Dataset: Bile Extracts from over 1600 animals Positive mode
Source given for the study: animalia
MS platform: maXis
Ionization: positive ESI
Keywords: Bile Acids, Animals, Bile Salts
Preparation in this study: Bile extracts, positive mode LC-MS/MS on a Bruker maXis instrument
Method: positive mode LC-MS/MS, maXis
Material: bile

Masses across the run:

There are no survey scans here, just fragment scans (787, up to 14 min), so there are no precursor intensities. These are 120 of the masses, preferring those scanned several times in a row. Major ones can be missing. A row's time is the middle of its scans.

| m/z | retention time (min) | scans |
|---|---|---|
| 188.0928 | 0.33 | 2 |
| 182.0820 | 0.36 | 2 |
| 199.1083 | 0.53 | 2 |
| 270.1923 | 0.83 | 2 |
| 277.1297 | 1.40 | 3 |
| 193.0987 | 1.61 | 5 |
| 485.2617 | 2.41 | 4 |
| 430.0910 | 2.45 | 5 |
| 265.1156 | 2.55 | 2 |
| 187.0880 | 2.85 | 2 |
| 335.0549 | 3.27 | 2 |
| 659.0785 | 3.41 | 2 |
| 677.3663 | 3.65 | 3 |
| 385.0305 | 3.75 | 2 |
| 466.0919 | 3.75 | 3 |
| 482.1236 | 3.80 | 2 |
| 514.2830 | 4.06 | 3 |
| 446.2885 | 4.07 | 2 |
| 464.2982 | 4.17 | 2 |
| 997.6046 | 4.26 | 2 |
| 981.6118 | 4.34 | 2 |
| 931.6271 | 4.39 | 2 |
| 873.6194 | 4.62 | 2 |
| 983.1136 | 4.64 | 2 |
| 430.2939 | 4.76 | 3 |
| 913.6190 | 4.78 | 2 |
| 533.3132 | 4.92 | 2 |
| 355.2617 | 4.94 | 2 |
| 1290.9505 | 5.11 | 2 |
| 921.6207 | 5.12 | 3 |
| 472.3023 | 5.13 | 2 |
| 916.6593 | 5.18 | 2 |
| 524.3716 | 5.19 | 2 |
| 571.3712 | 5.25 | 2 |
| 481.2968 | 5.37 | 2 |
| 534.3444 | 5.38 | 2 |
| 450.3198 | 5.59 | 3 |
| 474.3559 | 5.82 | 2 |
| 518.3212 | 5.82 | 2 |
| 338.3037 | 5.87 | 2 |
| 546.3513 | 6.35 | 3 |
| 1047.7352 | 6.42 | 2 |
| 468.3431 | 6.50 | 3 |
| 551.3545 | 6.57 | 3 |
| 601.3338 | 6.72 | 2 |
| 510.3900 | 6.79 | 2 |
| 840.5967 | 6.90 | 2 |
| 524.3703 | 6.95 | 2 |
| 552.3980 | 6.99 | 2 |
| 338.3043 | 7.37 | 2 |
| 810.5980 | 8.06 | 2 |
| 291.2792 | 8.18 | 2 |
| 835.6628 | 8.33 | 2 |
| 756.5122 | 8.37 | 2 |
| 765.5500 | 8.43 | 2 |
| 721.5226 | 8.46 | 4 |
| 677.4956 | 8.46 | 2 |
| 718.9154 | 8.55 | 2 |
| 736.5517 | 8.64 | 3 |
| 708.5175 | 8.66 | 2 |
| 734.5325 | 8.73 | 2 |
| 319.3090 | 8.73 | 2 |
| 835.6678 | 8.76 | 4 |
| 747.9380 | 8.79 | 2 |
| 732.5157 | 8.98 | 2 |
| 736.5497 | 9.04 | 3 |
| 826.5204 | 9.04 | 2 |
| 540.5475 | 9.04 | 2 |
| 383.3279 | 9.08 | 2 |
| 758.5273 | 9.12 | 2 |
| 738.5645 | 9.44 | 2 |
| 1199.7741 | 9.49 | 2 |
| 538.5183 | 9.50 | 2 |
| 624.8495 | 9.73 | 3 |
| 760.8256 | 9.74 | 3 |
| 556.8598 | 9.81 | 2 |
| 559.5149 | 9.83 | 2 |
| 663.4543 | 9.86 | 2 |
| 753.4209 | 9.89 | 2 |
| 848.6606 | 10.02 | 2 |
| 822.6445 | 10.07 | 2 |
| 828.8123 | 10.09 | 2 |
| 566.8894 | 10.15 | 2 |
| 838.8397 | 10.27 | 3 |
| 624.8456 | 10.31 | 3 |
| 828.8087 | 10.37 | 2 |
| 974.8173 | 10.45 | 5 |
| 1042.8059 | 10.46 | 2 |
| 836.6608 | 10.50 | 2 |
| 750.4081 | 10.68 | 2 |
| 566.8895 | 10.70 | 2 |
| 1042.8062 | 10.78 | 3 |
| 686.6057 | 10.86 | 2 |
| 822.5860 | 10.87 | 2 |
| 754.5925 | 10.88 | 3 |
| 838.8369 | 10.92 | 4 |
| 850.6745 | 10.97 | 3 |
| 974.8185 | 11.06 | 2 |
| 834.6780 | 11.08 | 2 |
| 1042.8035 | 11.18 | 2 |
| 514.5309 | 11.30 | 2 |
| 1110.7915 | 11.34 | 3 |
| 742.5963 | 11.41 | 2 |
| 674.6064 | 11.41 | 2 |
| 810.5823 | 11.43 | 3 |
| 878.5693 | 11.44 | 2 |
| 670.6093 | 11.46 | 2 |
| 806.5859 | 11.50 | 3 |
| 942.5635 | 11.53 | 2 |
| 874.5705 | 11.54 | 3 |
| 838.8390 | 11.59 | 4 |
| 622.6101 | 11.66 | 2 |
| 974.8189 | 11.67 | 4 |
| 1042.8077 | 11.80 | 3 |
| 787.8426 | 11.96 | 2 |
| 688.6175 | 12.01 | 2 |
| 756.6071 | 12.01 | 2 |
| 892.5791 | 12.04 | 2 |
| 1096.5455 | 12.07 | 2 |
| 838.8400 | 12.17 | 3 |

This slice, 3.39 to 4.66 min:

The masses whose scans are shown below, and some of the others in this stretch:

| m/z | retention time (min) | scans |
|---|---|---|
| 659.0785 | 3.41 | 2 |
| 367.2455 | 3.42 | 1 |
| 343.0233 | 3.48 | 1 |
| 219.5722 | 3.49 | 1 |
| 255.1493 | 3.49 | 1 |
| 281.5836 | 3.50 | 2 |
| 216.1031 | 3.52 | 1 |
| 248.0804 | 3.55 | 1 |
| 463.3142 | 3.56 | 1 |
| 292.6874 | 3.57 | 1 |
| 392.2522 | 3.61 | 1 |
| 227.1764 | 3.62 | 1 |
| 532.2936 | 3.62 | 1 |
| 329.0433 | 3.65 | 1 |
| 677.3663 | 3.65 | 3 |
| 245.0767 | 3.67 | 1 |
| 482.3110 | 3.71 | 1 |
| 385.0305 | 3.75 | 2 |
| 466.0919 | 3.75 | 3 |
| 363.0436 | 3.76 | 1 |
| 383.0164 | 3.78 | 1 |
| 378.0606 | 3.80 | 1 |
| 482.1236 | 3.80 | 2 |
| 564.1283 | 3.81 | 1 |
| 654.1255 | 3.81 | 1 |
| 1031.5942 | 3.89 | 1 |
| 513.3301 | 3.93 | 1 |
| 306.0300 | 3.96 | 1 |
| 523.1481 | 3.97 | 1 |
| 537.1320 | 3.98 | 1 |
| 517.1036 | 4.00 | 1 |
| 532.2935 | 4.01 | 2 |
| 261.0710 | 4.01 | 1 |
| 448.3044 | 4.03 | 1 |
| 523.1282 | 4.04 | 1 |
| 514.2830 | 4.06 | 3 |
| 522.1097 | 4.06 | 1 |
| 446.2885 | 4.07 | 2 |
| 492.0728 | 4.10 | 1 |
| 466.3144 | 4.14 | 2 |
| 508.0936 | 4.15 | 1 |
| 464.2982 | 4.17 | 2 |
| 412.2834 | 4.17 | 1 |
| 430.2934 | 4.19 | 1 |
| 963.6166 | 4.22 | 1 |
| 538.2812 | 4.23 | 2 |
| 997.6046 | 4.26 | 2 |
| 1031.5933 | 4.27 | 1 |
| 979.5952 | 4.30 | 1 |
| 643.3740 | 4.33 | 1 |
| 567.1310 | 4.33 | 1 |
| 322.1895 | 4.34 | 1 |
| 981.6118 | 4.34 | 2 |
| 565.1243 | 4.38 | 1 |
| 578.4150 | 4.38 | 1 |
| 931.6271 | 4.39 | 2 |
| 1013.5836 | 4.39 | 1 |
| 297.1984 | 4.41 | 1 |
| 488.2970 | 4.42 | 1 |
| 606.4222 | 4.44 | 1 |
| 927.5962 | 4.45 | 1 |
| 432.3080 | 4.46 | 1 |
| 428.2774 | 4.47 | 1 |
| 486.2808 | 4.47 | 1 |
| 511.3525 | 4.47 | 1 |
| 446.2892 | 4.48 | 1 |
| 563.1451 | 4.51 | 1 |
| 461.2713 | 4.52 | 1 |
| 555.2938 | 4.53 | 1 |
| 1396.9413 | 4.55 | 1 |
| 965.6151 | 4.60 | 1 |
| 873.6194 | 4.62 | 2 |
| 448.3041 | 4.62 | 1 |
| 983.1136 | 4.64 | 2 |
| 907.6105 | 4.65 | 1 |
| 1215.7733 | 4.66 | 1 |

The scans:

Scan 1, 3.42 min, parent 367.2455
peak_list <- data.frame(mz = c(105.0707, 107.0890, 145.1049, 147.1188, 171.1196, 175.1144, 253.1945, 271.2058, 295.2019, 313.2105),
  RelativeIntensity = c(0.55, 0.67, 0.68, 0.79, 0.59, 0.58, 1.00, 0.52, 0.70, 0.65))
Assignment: Ion C21H35O5+, likely [M+H]+ of C21H34O5; structure open.

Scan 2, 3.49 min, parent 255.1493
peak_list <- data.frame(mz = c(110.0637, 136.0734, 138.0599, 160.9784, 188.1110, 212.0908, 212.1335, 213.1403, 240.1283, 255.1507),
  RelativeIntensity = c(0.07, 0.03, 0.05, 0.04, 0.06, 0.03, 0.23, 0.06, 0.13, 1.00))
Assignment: Tentative composition C16H19N2O+.
Fragment ions: m/z 213.1403 C14H17N2+ (loss of C2H2O); m/z 255.1507 C16H19N2O+ (precursor)

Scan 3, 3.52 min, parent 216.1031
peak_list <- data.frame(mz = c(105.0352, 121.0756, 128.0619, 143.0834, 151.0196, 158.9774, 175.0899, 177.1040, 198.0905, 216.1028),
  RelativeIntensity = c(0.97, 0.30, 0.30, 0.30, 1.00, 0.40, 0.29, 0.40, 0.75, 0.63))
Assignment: Tentative composition C13H14NO2+. This scan alone may not settle the call.

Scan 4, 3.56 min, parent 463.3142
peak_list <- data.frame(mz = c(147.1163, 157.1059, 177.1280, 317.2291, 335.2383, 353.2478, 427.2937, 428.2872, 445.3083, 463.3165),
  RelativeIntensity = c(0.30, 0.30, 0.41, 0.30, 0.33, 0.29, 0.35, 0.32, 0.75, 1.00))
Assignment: Tentative composition C26H43N2O5+. This scan alone may not settle the call.
Fragment ions: m/z 147.1163 C11H15+; m/z 177.1280 C12H17O+; m/z 335.2383 C24H31O+; m/z 427.2937 C26H39N2O3+ (loss of 2 H2O); m/z 445.3083 C26H41N2O4+ (loss of H2O); m/z 463.3165 C26H43N2O5+ (precursor)

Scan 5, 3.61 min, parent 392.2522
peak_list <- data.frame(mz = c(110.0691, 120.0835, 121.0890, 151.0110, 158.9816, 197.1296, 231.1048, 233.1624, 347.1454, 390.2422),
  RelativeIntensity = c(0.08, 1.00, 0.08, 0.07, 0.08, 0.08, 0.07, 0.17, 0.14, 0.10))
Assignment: Ion C21H34N3O4+, likely [M+H]+ of C21H33N3O4; structure open. Much of the strong signal is not assigned to this ion.

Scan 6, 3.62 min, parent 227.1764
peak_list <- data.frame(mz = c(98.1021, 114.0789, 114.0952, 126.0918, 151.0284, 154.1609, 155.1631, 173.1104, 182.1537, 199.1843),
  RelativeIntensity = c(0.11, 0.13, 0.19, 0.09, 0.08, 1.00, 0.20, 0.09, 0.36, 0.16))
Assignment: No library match. Ranked ion formulas (unconfirmed): C12H23N2O2+, score 0.10. Precursor loses CO to 199.1843. Fragments with one fitting formula: 154.1609 C10H20N+.

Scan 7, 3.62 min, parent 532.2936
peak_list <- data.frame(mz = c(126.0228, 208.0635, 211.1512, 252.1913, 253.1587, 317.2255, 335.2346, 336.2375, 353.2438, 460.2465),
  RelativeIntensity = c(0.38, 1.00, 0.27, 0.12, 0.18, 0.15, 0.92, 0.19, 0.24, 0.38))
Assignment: Composition C26H46NO8S+; not identified further.
Fragment ions: m/z 126.0228 C2H8NO3S+; m/z 208.0635 C7H14NO4S+; m/z 211.1512 C13H23S+; m/z 253.1587 C18H21O+; m/z 317.2255 C24H29+; m/z 335.2346 C24H31O+; m/z 353.2438 C24H33O2+

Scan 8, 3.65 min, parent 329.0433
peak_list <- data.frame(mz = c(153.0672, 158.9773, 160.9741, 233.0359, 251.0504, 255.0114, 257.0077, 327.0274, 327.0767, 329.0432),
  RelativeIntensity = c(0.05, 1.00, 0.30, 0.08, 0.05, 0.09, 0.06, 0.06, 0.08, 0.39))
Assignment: Tentatively OCC1COC(Cn2ccnc2)(c2ccc(Cl)cc2Cl)O1 (C14H14Cl2N2O3, [M+H]+). Likely class: Benzene and substituted derivatives.
Fragment ions: m/z 158.9773 C7H5Cl2+; m/z 160.9741 C4H2ClN2O3+; m/z 233.0359 C13H10ClO2+ (loss of CH5ClN2O); m/z 255.0114 C11H9Cl2N2O+ (loss of C3H6O2); m/z 329.0432 C14H15Cl2N2O3+ (precursor)
Possible structures for C14H14Cl2N2O3 [M+H]+ (probability): OCC1COC(Cn2ccnc2)(c2ccc(Cl)cc2Cl)O1, p=0.65; other, p=0.35

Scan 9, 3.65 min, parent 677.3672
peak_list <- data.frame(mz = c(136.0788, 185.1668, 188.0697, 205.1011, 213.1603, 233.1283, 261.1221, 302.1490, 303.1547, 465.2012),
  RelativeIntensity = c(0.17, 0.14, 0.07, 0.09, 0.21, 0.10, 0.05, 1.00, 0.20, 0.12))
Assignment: Ion C36H49N6O7+, likely [M+H]+ of C36H48N6O7; structure open.
Fragment ions: m/z 185.1668 C10H21N2O+; m/z 188.0697 C11H10NO2+; m/z 205.1011 C16H13+; m/z 213.1603 C11H21N2O2+; m/z 233.1283 C13H17N2O2+; m/z 465.2012 C26H29N2O6+
Possible structures for C36H48N6O7 [M+H]+ (probability): CCC(C)C(N)C(=O)NC(C(=O)NC(Cc1ccc(O)cc1)C(=O)N1CCCC1C(=O)NC(Cc1c[nH]c2ccccc12)C(=O)O)C(C)C, p=0.20; CCC(C)C(NC(=O)C(N)C(C)C)C(=O)NC(Cc1ccc(O)cc1)C(=O)N1CCCC1C(=O)NC(Cc1c[nH]c2ccccc12)C(=O)O (in silico), p=0.13; other, p=0.67

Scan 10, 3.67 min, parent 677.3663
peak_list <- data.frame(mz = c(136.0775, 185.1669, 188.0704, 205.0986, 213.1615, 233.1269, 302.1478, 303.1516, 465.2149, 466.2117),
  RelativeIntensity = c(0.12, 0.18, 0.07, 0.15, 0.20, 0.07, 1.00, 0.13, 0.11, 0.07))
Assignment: Ion C36H49N6O7+, likely [M+H]+ of C36H48N6O7; structure open. Likely class: Polypeptides.
Fragment ions: m/z 136.0775 C8H10NO+; m/z 185.1669 C10H21N2O+; m/z 188.0704 C11H10NO2+; m/z 205.0986 C11H13N2O2+; m/z 466.2117 C24H28N5O5+
Possible structures for C36H48N6O7 [M+H]+ (probability): CCC(C)C(N)C(=O)NC(C(=O)NC(Cc1ccc(O)cc1)C(=O)N1CCCC1C(=O)NC(Cc1c[nH]c2ccccc12)C(=O)O)C(C)C, p=0.20; CCC(C)C(NC(=O)C(N)C(C)C)C(=O)NC(Cc1ccc(O)cc1)C(=O)N1CCCC1C(=O)NC(Cc1c[nH]c2ccccc12)C(=O)O (in silico), p=0.13; other, p=0.67

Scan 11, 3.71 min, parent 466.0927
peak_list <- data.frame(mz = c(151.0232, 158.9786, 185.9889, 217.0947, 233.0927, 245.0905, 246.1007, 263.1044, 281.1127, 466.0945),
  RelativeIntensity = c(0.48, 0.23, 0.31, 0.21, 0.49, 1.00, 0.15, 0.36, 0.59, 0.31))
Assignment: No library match. Ranked ion formulas (unconfirmed): C16H24N3O9S2+, score 0.66.

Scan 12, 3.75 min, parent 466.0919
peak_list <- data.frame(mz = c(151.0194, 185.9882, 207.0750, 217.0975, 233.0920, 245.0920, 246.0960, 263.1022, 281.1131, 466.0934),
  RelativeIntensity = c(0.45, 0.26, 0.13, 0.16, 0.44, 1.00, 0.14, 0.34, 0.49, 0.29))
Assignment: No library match. Ranked ion formulas (unconfirmed): C13H25NO15P+, score 0.18.

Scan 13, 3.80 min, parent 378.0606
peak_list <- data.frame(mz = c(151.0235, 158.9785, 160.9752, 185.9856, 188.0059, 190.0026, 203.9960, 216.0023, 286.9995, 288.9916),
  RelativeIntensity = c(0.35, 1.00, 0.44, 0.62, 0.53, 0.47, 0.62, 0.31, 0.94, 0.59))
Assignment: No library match. Ranked ion formulas (unconfirmed): C12H16N3O9S+, score 0.08. Precursor loses C3H9NO2 to 286.9995.

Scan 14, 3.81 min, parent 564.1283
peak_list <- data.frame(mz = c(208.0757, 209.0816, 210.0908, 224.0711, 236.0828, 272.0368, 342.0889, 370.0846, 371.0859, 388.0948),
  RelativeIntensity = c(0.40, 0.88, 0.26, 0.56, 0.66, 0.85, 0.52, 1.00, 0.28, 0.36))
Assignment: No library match. Ranked ion formulas (unconfirmed): C32H22NO9+, score 0.18. Precursor loses C6H8O6 to 388.0948.

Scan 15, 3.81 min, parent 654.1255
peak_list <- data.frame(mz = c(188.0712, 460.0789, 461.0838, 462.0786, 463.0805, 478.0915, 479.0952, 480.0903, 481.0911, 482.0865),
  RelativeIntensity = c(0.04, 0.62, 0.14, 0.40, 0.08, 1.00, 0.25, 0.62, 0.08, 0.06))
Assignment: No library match. Ranked ion formulas (unconfirmed): C27H28NO18+, score 0.24. Precursor loses C6H8O6 to 478.0915.

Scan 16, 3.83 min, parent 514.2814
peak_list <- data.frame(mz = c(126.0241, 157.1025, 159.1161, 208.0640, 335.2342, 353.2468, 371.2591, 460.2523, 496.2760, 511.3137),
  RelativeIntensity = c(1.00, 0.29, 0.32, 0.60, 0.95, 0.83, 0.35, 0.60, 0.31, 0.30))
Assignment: Ion C26H44NO7S+, likely [M+H]+ of C26H43NO7S; structure open.
Fragment ions: m/z 157.1025 C12H13+; m/z 159.1161 C12H15+; m/z 208.0640 C7H14NO4S+; m/z 335.2342 C24H31O+; m/z 353.2468 C24H33O2+; m/z 460.2523 C26H38NO4S+ (loss of 3 H2O); m/z 496.2760 C26H42NO6S+ (loss of H2O)
Possible structures for C26H43NO7S [M+H]+ (probability): 7-oxo-taurodeoxycholate, CC(CCC(=O)NCCS(=O)(=O)O)C1CCC2C3C(=O)CC4CC(O)CCC4(C)C3CC(O)C12C, p=0.11; CC(CCC(=O)NCCS(=O)(=O)O)C1CCC2C3C(=O)C(O)C4CC(O)CCC4(C)C3CCC12C (in silico), p=0.06; other, p=0.83

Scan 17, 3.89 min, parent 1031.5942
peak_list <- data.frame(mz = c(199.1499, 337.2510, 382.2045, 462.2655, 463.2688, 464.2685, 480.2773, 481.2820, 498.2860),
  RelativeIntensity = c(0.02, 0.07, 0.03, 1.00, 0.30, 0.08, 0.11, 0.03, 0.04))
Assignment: Composition C52H91N2O14S2+; not identified further.

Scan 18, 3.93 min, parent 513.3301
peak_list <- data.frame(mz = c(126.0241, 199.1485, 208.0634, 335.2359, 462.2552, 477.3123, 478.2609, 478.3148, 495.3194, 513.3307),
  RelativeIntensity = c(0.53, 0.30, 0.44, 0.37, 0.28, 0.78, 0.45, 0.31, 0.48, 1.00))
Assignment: Tentative composition C30H45N2O5+.
Fragment ions: m/z 199.1485 C15H19+; m/z 477.3123 C30H41N2O3+ (loss of 2 H2O); m/z 495.3194 C30H43N2O4+ (loss of H2O); m/z 513.3307 C30H45N2O5+ (precursor)

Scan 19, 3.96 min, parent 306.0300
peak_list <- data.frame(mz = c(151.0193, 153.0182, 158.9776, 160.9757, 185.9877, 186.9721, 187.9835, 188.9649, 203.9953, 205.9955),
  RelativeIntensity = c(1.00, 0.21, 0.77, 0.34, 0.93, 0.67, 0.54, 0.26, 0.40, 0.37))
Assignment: Tentative composition C12H14Cl2NO4+.
Fragment ions: m/z 153.0182 C7H5O4+; m/z 158.9776 C7H5Cl2+; m/z 160.9757 C3H7Cl2O3+; m/z 185.9877 C8H6Cl2N+; m/z 186.9721 C8H5Cl2O+

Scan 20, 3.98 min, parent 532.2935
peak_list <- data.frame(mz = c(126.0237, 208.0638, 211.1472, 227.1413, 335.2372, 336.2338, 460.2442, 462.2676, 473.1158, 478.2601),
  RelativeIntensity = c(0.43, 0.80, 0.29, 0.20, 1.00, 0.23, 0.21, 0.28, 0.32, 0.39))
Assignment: Ion C26H46NO8S+, likely [M+H]+ of C26H45NO8S; structure open.
Fragment ions: m/z 126.0237 C2H8NO3S+; m/z 208.0638 C7H14NO4S+; m/z 211.1472 C16H19+; m/z 227.1413 C16H19O+; m/z 478.2601 C26H40NO5S+ (loss of 3 H2O)
Possible structures for C26H45NO8S [M+H]+ (probability): CC(CCC(=O)NCCS(=O)(=O)O)C1CCC2C3C(O)CC4C(O)C(O)CCC4(C)C3CC(O)C12C, p=0.05; CC(CCC(=O)NCCS(=O)(=O)O)C1CCC2C3C(O)C(O)C4CC(O)CCC4(C)C3CC(O)C12C (in silico), p=0.04; CC(CCC(=O)NCCS(=O)(=O)O)C1CCC2(O)C3C(O)CC4CC(O)CC(O)C4(C)C3CCC12C, p=0.04; other, p=0.87

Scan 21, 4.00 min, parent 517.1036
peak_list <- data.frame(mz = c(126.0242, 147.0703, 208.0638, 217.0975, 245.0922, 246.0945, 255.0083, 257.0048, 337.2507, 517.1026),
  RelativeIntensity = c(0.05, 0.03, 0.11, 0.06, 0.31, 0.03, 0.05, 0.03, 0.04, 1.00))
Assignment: Tentatively O=C1NCCN(c2ccc(OCC3COC(Cn4ccnc4)(c4ccc(Cl)cc4Cl)O3)cc2)C1=O (C24H22Cl2N4O5, [M+H]+).
Fragment ions: m/z 147.0703 C6H12ClN2+; m/z 257.0048 C8H6ClN4O4+; m/z 517.1026 C24H23Cl2N4O5+ (precursor)
Possible structures for C24H22Cl2N4O5 [M+H]+ (probability): O=C1NCCN(c2ccc(OCC3COC(Cn4ccnc4)(c4ccc(Cl)cc4Cl)O3)cc2)C1=O, p=0.65; other, p=0.35

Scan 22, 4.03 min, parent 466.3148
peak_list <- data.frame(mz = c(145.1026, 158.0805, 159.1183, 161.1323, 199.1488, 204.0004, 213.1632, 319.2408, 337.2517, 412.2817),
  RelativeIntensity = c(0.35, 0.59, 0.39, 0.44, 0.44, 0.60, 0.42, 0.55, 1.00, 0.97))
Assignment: Ion C26H44NO6+, likely [M+H]+ of C26H43NO6; structure open.
Fragment ions: m/z 145.1026 C11H13+; m/z 158.0805 C7H12NO3+; m/z 159.1183 C12H15+; m/z 161.1323 C12H17+; m/z 199.1488 C15H19+; m/z 213.1632 C16H21+; m/z 319.2408 C24H31+; m/z 337.2517 C24H33O+
Possible structures for C26H43NO6 [M+H]+ (probability): glycohyocholic acid, CC(CCC(=O)NCC(=O)O)C1CCC2C3C(O)C(O)C4CC(O)CCC4(C)C3CCC12C, p=0.08; CC(CCC(=O)NCC(=O)O)C1CCC2C3(O)CCC4CC(O)CCC4(C)C3CC(O)C12C, p=0.05; other, p=0.87

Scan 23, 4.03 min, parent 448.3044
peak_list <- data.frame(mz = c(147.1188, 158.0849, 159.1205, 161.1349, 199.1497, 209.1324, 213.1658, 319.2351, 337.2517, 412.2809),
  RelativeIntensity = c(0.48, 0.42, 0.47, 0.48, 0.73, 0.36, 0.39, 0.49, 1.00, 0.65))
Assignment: Composition C26H42NO5+; not identified further.
Fragment ions: m/z 147.1188 C11H15+; m/z 199.1497 C15H19+; m/z 209.1324 C16H17+; m/z 213.1658 C16H21+; m/z 337.2517 C24H33O+; m/z 412.2809 C26H38NO3+ (loss of 2 H2O)

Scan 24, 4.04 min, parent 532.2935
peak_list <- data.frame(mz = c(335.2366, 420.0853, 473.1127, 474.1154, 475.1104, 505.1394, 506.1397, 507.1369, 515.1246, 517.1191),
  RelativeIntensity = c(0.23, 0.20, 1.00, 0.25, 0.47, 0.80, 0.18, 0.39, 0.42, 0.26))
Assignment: Composition C26H46NO8S+; not identified further. This scan alone may not settle the call. Much of the strong signal is not assigned to this ion.

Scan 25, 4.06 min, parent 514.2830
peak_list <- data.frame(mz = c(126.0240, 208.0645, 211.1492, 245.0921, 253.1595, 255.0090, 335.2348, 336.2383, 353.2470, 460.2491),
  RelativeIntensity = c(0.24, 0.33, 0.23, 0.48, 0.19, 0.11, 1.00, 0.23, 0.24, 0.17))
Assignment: Comes out with scan 20, and the two masses fit one molecule, C26H45NO8S, as [M+H]+ there and [M+H-H2O]+ here. That would make the ion C26H44NO7S+.
Fragment ions: m/z 208.0645 C7H14NO4S+; m/z 211.1492 C16H19+; m/z 335.2348 C24H31O+; m/z 353.2470 C24H33O2+; m/z 460.2491 C26H38NO4S+ (loss of 3 H2O)
Possible structures for C26H43NO7S [M+H]+ (probability): 7-oxo-taurodeoxycholate, CC(CCC(=O)NCCS(=O)(=O)O)C1CCC2C3C(=O)CC4CC(O)CCC4(C)C3CC(O)C12C, p=0.49; CC(CCC(=O)NCCS(=O)(=O)O)C1CCC23C4C(CC(O)C12C)C1(C)CCC(O)CC1CC43O, p=0.03; other, p=0.48

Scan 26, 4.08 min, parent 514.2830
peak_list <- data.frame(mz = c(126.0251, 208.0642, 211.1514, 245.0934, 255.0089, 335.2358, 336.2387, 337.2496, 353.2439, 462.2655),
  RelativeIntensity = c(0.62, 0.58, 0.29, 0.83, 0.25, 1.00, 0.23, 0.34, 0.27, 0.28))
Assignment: Appears at about the same time as scan 20, and together they fit one molecule, C26H45NO8S, as [M+H]+ there and [M+H-H2O]+ here. That would make the ion C26H44NO7S+.
Fragment ions: m/z 208.0642 C7H14NO4S+; m/z 211.1514 C13H23S+; m/z 335.2358 C24H31O+; m/z 337.2496 C24H33O+; m/z 353.2439 C24H33O2+
Possible structures for C26H43NO7S [M+H]+ (probability): 7-oxo-taurodeoxycholate, CC(CCC(=O)NCCS(=O)(=O)O)C1CCC2C3C(=O)CC4CC(O)CCC4(C)C3CC(O)C12C, p=0.49; CC(CCC(=O)NCCS(=O)(=O)O)C1CCC23C4C(CC(O)C12C)C1(C)CCC(O)CC1CC43O, p=0.03; other, p=0.48

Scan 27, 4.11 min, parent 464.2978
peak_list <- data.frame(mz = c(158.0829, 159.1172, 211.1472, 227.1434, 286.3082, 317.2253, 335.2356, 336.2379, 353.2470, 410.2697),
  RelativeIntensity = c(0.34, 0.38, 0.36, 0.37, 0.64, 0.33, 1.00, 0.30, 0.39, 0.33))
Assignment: Ion C26H42NO6+, likely [M+H]+ of C26H41NO6; structure open.
Fragment ions: m/z 158.0829 C7H12NO3+; m/z 159.1172 C12H15+; m/z 211.1472 C16H19+; m/z 227.1434 C16H19O+; m/z 317.2253 C24H29+; m/z 335.2356 C24H31O+; m/z 353.2470 C24H33O2+; m/z 410.2697 C26H36NO3+ (loss of 3 H2O)

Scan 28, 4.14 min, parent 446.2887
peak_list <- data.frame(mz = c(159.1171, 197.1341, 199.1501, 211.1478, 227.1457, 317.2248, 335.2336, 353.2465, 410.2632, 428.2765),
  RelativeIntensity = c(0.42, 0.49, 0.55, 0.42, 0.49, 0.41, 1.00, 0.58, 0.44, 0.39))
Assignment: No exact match. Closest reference: glycohyocholic acid, CC(CCC(=O)NCC(=O)O)C1CCC2C3C(O)C(O)C4CC(O)CCC4(C)C3CCC12C ([M+H-H2O]+ 448.3057), shifted by -2.0157 (-H2). Ion formula C26H40NO5+. The scaffold is a hypothesis.
Fragment ions: m/z 159.1171 C12H15+; m/z 197.1341 C15H17+; m/z 199.1501 C15H19+; m/z 211.1478 C16H19+; m/z 227.1457 C16H19O+; m/z 317.2248 C24H29+; m/z 335.2336 C24H31O+; m/z 353.2465 C24H33O2+ (loss of C2H7NO3); m/z 428.2765 C26H38NO4+ (loss of H2O)

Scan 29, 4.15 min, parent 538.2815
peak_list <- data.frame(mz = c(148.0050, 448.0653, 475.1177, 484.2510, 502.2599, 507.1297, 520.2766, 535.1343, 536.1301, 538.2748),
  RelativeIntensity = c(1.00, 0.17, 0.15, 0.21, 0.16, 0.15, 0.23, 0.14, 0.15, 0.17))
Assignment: Tentative composition C26H45NNaO7S+.
Fragment ions: m/z 520.2766 C26H43NNaO6S+ (loss of H2O)
Possible structures for C26H45NO7S [M+Na]+ (probability): taurohyocholic acid, CC(CCC(=O)NCCS(=O)(=O)O)C1CCC2C3C(O)C(O)C4CC(O)CCC4(C)C3CCC12C, p=0.12; other, p=0.88

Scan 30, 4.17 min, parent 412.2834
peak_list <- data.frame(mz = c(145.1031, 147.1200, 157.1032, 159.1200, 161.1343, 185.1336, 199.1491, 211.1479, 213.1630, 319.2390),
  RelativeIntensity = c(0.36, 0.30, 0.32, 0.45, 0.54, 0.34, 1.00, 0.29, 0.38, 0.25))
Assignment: Ion C26H38NO3+, likely [M+H-2H2O]+ of C26H41NO5; structure open. Likely class: Steroids and steroid derivatives.
Fragment ions: m/z 145.1031 C11H13+; m/z 157.1032 C12H13+; m/z 161.1343 C12H17+; m/z 185.1336 C14H17+; m/z 199.1491 C15H19+; m/z 211.1479 C16H19+; m/z 213.1630 C16H21+; m/z 319.2390 C24H31+ (loss of C2H7NO3)

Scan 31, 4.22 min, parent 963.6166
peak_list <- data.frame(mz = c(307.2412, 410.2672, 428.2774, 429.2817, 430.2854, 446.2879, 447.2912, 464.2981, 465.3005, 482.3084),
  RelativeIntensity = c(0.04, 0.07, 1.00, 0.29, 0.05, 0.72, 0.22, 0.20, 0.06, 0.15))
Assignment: Tentative composition C52H87N2O14+. Likely class: Steroids and steroid derivatives.
Fragment ions: m/z 410.2672 C26H36NO3+

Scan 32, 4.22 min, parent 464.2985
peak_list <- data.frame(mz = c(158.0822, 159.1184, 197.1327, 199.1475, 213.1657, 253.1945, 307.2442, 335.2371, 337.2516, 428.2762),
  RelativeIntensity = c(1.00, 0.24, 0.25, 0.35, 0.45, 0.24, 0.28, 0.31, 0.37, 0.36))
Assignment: Composition C26H42NO6+; not identified further.
Fragment ions: m/z 158.0822 C7H12NO3+; m/z 159.1184 C12H15+; m/z 197.1327 C15H17+; m/z 199.1475 C15H19+; m/z 213.1657 C16H21+; m/z 253.1945 C19H25+; m/z 307.2442 C23H31+; m/z 335.2371 C24H31O+; m/z 337.2516 C24H33O+; m/z 428.2762 C26H38NO4+ (loss of 2 H2O)

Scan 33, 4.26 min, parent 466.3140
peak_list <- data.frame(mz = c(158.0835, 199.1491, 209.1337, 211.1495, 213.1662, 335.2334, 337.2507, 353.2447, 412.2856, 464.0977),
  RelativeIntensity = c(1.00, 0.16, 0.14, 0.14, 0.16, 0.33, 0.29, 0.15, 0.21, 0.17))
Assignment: Composition C26H44NO6+; not identified further.
Fragment ions: m/z 199.1491 C15H19+; m/z 209.1337 C16H17+; m/z 211.1495 C16H19+; m/z 213.1662 C16H21+; m/z 335.2334 C24H31O+; m/z 337.2507 C24H33O+; m/z 353.2447 C24H33O2+; m/z 412.2856 C26H38NO3+ (loss of 3 H2O)

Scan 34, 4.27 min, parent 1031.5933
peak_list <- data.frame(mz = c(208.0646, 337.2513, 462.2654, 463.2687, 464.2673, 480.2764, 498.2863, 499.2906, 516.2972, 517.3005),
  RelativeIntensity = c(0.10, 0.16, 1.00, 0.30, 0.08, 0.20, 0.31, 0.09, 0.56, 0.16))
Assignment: Composition C52H91N2O14S2+; not identified further.
Fragment ions: m/z 208.0646 C7H14NO4S+

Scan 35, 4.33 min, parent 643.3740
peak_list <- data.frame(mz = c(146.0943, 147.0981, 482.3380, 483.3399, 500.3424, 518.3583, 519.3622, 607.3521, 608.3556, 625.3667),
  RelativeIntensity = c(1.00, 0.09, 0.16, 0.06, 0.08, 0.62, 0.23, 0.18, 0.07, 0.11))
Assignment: Ion C32H55N2O11+, likely [M+NH4]+ of C32H51NO11; structure open. This scan alone may not settle the call.
Fragment ions: m/z 625.3667 C32H53N2O10+ (loss of H2O)
Possible structures for C32H51NO11 [M+NH4]+ (probability): Glycochenodeoxycholic acid 3-glucuronide, CC(CCC(=O)NCC(=O)O)C1CCC2C3C(O)CC4CC(OC5OC(C(=O)O)C(O)C(O)C5O)CCC4(C)C3CCC12C, p=0.28; other, p=0.72

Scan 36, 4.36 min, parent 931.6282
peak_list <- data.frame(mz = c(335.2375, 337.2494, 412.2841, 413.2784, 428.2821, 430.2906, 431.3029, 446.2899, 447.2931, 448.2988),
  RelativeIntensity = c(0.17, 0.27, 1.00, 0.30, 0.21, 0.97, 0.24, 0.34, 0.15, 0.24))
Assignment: Tentative composition C52H87N2O12+. This scan alone may not settle the call.
Fragment ions: m/z 335.2375 C24H31O+; m/z 412.2841 C26H38NO3+; m/z 448.2988 C33H38N+

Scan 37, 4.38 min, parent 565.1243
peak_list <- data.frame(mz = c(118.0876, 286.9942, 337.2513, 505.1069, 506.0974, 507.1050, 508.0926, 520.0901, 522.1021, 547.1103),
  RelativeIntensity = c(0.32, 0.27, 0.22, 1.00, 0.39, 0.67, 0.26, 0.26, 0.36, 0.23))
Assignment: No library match. No confident formula. Precursor loses C2H4O2 to 505.1069. Fragments with one fitting formula: 118.0876 C5H12NO2+.

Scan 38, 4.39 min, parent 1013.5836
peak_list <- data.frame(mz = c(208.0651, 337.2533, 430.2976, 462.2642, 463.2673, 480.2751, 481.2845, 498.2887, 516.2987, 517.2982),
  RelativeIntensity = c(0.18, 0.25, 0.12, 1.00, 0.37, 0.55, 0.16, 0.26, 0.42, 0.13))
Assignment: Tentative composition C52H89N2O13S2+. Another ion of the same compound would help confirm this.
Fragment ions: m/z 208.0651 C7H14NO4S+

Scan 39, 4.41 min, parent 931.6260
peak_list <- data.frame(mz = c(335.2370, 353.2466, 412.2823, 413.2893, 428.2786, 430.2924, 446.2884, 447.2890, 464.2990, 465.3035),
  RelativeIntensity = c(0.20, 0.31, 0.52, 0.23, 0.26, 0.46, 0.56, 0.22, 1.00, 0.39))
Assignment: Tentative composition C52H87N2O12+.
Fragment ions: m/z 428.2786 C26H38NO4+

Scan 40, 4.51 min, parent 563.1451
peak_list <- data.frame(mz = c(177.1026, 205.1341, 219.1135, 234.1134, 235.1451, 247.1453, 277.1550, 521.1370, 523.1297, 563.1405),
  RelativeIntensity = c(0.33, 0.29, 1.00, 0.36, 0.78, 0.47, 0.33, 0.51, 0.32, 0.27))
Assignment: Tentative composition C26H29Cl2N4O6+.
Fragment ions: m/z 234.1134 C13H16NO3+; m/z 521.1370 C24H27Cl2N4O5+ (loss of C2H2O); m/z 563.1405 C26H29Cl2N4O6+ (precursor)
Possible structures for C26H28Cl2N4O6 [M+H]+ (probability): CC(=O)N1CCN(c2ccc(OCC3COC(CN4C(=O)CNC4=O)(c4ccc(Cl)cc4Cl)O3)cc2)CC1, p=0.31; CC(=O)N1CCN(c2ccc(OCC3COC(c4ccc(Cl)cc4Cl)(C(O)n4cnc(O)c4)O3)cc2)CC1 (in silico), p=0.03; other, p=0.66

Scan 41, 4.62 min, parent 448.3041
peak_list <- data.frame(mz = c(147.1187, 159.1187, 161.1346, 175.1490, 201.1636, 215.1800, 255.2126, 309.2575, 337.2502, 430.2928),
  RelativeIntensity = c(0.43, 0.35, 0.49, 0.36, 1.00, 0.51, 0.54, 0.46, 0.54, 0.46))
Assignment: Composition C26H42NO5+; not identified further.
Fragment ions: m/z 147.1187 C11H15+; m/z 159.1187 C12H15+; m/z 161.1346 C12H17+; m/z 175.1490 C13H19+; m/z 201.1636 C15H21+; m/z 215.1800 C16H23+; m/z 255.2126 C19H27+; m/z 309.2575 C23H33+; m/z 337.2502 C24H33O+; m/z 430.2928 C26H40NO4+ (loss of H2O)

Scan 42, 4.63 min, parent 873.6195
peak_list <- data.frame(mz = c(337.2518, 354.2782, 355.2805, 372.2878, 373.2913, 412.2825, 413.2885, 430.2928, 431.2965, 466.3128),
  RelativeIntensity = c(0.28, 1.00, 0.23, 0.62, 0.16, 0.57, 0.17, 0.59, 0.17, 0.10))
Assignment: Ion C50H85N2O10+, likely [M+NH4]+ of C50H81NO10; structure open.
Fragment ions: m/z 354.2782 C24H36NO+; m/z 372.2878 C24H38NO2+
Possible structures (probability): CC(CCC(=O)NCC(=O)OC1CCC2(C)C(C1)CC(O)C1C2CC(O)C2(C)C(C(C)CCC(=O)O)CCC12)C1CCC2C3C(O)CC4CC(O)CCC4(C)C3CC(O)C12C as [M+NH4]+, p=0.20; CC(CCC(=O)NC(O)C(O)NC(=O)CCC(C)C1CCC2C3C(O)CC4CC(O)CCC4(C)C3CC(O)C12C)C1CCC2C3C(O)CC4CC(O)CCC4(C)C3CC(O)C12C as [M+H]+ (in silico), p=0.06; CC(CCC(=O)OC1CCC2(C)C(C1)CC(O)C1C2CC(O)C2(C)C(C(C)CCC(=O)NCC(=O)O)CCC12)C1CCC2C3C(O)CC4CC(O)CCC4(C)C3CC(O)C12C as [M+NH4]+, p=0.05; other, p=0.69

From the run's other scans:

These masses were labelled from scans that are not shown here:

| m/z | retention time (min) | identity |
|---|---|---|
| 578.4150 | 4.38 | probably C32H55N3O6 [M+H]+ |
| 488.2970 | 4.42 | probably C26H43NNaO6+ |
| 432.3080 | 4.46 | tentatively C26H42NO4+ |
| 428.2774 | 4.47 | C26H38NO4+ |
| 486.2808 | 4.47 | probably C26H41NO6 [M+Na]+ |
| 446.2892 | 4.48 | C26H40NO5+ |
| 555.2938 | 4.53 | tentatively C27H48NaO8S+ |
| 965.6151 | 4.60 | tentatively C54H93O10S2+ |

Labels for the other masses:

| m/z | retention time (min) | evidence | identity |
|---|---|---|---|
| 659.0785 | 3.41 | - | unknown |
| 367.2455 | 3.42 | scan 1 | probably C21H34O5 [M+H]+ |
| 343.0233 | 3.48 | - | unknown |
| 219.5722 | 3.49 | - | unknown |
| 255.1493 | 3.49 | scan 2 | tentatively C16H19N2O+ |
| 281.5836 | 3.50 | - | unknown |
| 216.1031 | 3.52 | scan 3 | tentatively C13H14NO2+ |
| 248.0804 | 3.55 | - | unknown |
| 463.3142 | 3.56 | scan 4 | tentatively C26H43N2O5+ |
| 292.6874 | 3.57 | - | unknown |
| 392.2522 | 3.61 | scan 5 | probably C21H33N3O4 [M+H]+ (the spectrum may be mixed) |
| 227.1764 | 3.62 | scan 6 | unknown |
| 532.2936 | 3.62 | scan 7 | C26H46NO8S+ |
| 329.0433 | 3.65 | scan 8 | tentatively OCC1COC(Cn2ccnc2)(c2ccc(Cl)cc2Cl)O1, C14H14Cl2N2O3 [M+H]+ |
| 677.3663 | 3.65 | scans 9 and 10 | probably C36H48N6O7 [M+H]+ |
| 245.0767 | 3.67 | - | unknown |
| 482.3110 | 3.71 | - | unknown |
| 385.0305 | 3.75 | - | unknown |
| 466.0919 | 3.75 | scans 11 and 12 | unknown |
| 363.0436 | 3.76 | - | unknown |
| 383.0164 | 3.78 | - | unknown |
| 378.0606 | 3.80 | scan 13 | unknown |
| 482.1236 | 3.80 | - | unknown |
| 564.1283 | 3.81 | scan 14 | unknown |
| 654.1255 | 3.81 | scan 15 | unknown |
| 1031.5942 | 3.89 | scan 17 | C52H91N2O14S2+ |
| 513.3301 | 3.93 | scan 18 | tentatively C30H45N2O5+ |
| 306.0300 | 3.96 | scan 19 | tentatively C12H14Cl2NO4+ |
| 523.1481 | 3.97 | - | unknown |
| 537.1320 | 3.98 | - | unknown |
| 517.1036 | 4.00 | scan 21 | tentatively O=C1NCCN(c2ccc(OCC3COC(Cn4ccnc4)(c4ccc(Cl)cc4Cl)O3)cc2)C1=O, C24H22Cl2N4O5 [M+H]+ |
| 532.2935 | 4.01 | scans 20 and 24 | probably C26H45NO8S [M+H]+ |
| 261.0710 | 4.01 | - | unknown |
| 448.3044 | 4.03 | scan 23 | C26H42NO5+ |
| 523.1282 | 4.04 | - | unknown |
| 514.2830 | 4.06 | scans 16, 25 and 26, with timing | probably [M+H-H2O]+ of the molecule that gives 532.2935 (C26H45NO8S) |
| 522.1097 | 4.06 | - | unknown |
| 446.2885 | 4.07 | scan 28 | C26H40NO5+ |
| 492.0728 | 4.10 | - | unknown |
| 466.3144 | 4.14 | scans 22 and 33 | probably C26H43NO6 [M+H]+ |
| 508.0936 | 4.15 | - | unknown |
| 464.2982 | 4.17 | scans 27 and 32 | probably C26H41NO6 [M+H]+ |
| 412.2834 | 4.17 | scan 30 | probably C26H41NO5 [M+H-2H2O]+ |
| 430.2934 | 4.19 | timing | probably [M+H-2H2O]+ of the molecule that gives 466.3144 (C26H43NO6) |
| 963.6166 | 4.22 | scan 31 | tentatively C52H87N2O14+ |
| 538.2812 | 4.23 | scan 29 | tentatively C26H45NNaO7S+ |
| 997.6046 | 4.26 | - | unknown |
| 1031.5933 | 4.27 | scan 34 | C52H91N2O14S2+ |
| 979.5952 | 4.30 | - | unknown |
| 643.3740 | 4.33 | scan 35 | probably C32H51NO11 [M+NH4]+ |
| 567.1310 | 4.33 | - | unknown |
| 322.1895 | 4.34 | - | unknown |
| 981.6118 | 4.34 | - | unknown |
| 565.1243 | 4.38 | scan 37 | unknown |
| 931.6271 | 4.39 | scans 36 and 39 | tentatively C52H87N2O12+ |
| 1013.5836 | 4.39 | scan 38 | tentatively C52H89N2O13S2+ |
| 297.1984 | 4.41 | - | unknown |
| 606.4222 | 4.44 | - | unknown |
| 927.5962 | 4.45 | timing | probably [2M+H]+ of the molecule that gives 486.2808 (C26H41NO6) |
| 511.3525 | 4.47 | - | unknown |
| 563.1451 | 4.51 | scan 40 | tentatively C26H29Cl2N4O6+ |
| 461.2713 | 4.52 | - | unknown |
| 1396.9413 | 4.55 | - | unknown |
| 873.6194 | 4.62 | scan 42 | probably C50H81NO10 [M+NH4]+ |
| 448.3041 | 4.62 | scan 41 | C26H42NO5+ |
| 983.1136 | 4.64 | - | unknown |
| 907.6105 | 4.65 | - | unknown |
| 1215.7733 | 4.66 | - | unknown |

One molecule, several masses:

- At 4.01 min, 2 masses probably come from one molecule, C26H45NO8S: 532.2935 [M+H]+ and 514.2830 [M+H-H2O]+.
- At 4.14 min, 2 masses probably come from one molecule, C26H43NO6: 466.3144 [M+H]+ and 430.2934 [M+H-2H2O]+.
- At 4.47 min, 2 masses probably come from one molecule, C26H41NO6: 486.2808 [M+Na]+ and 927.5962 [2M+H]+.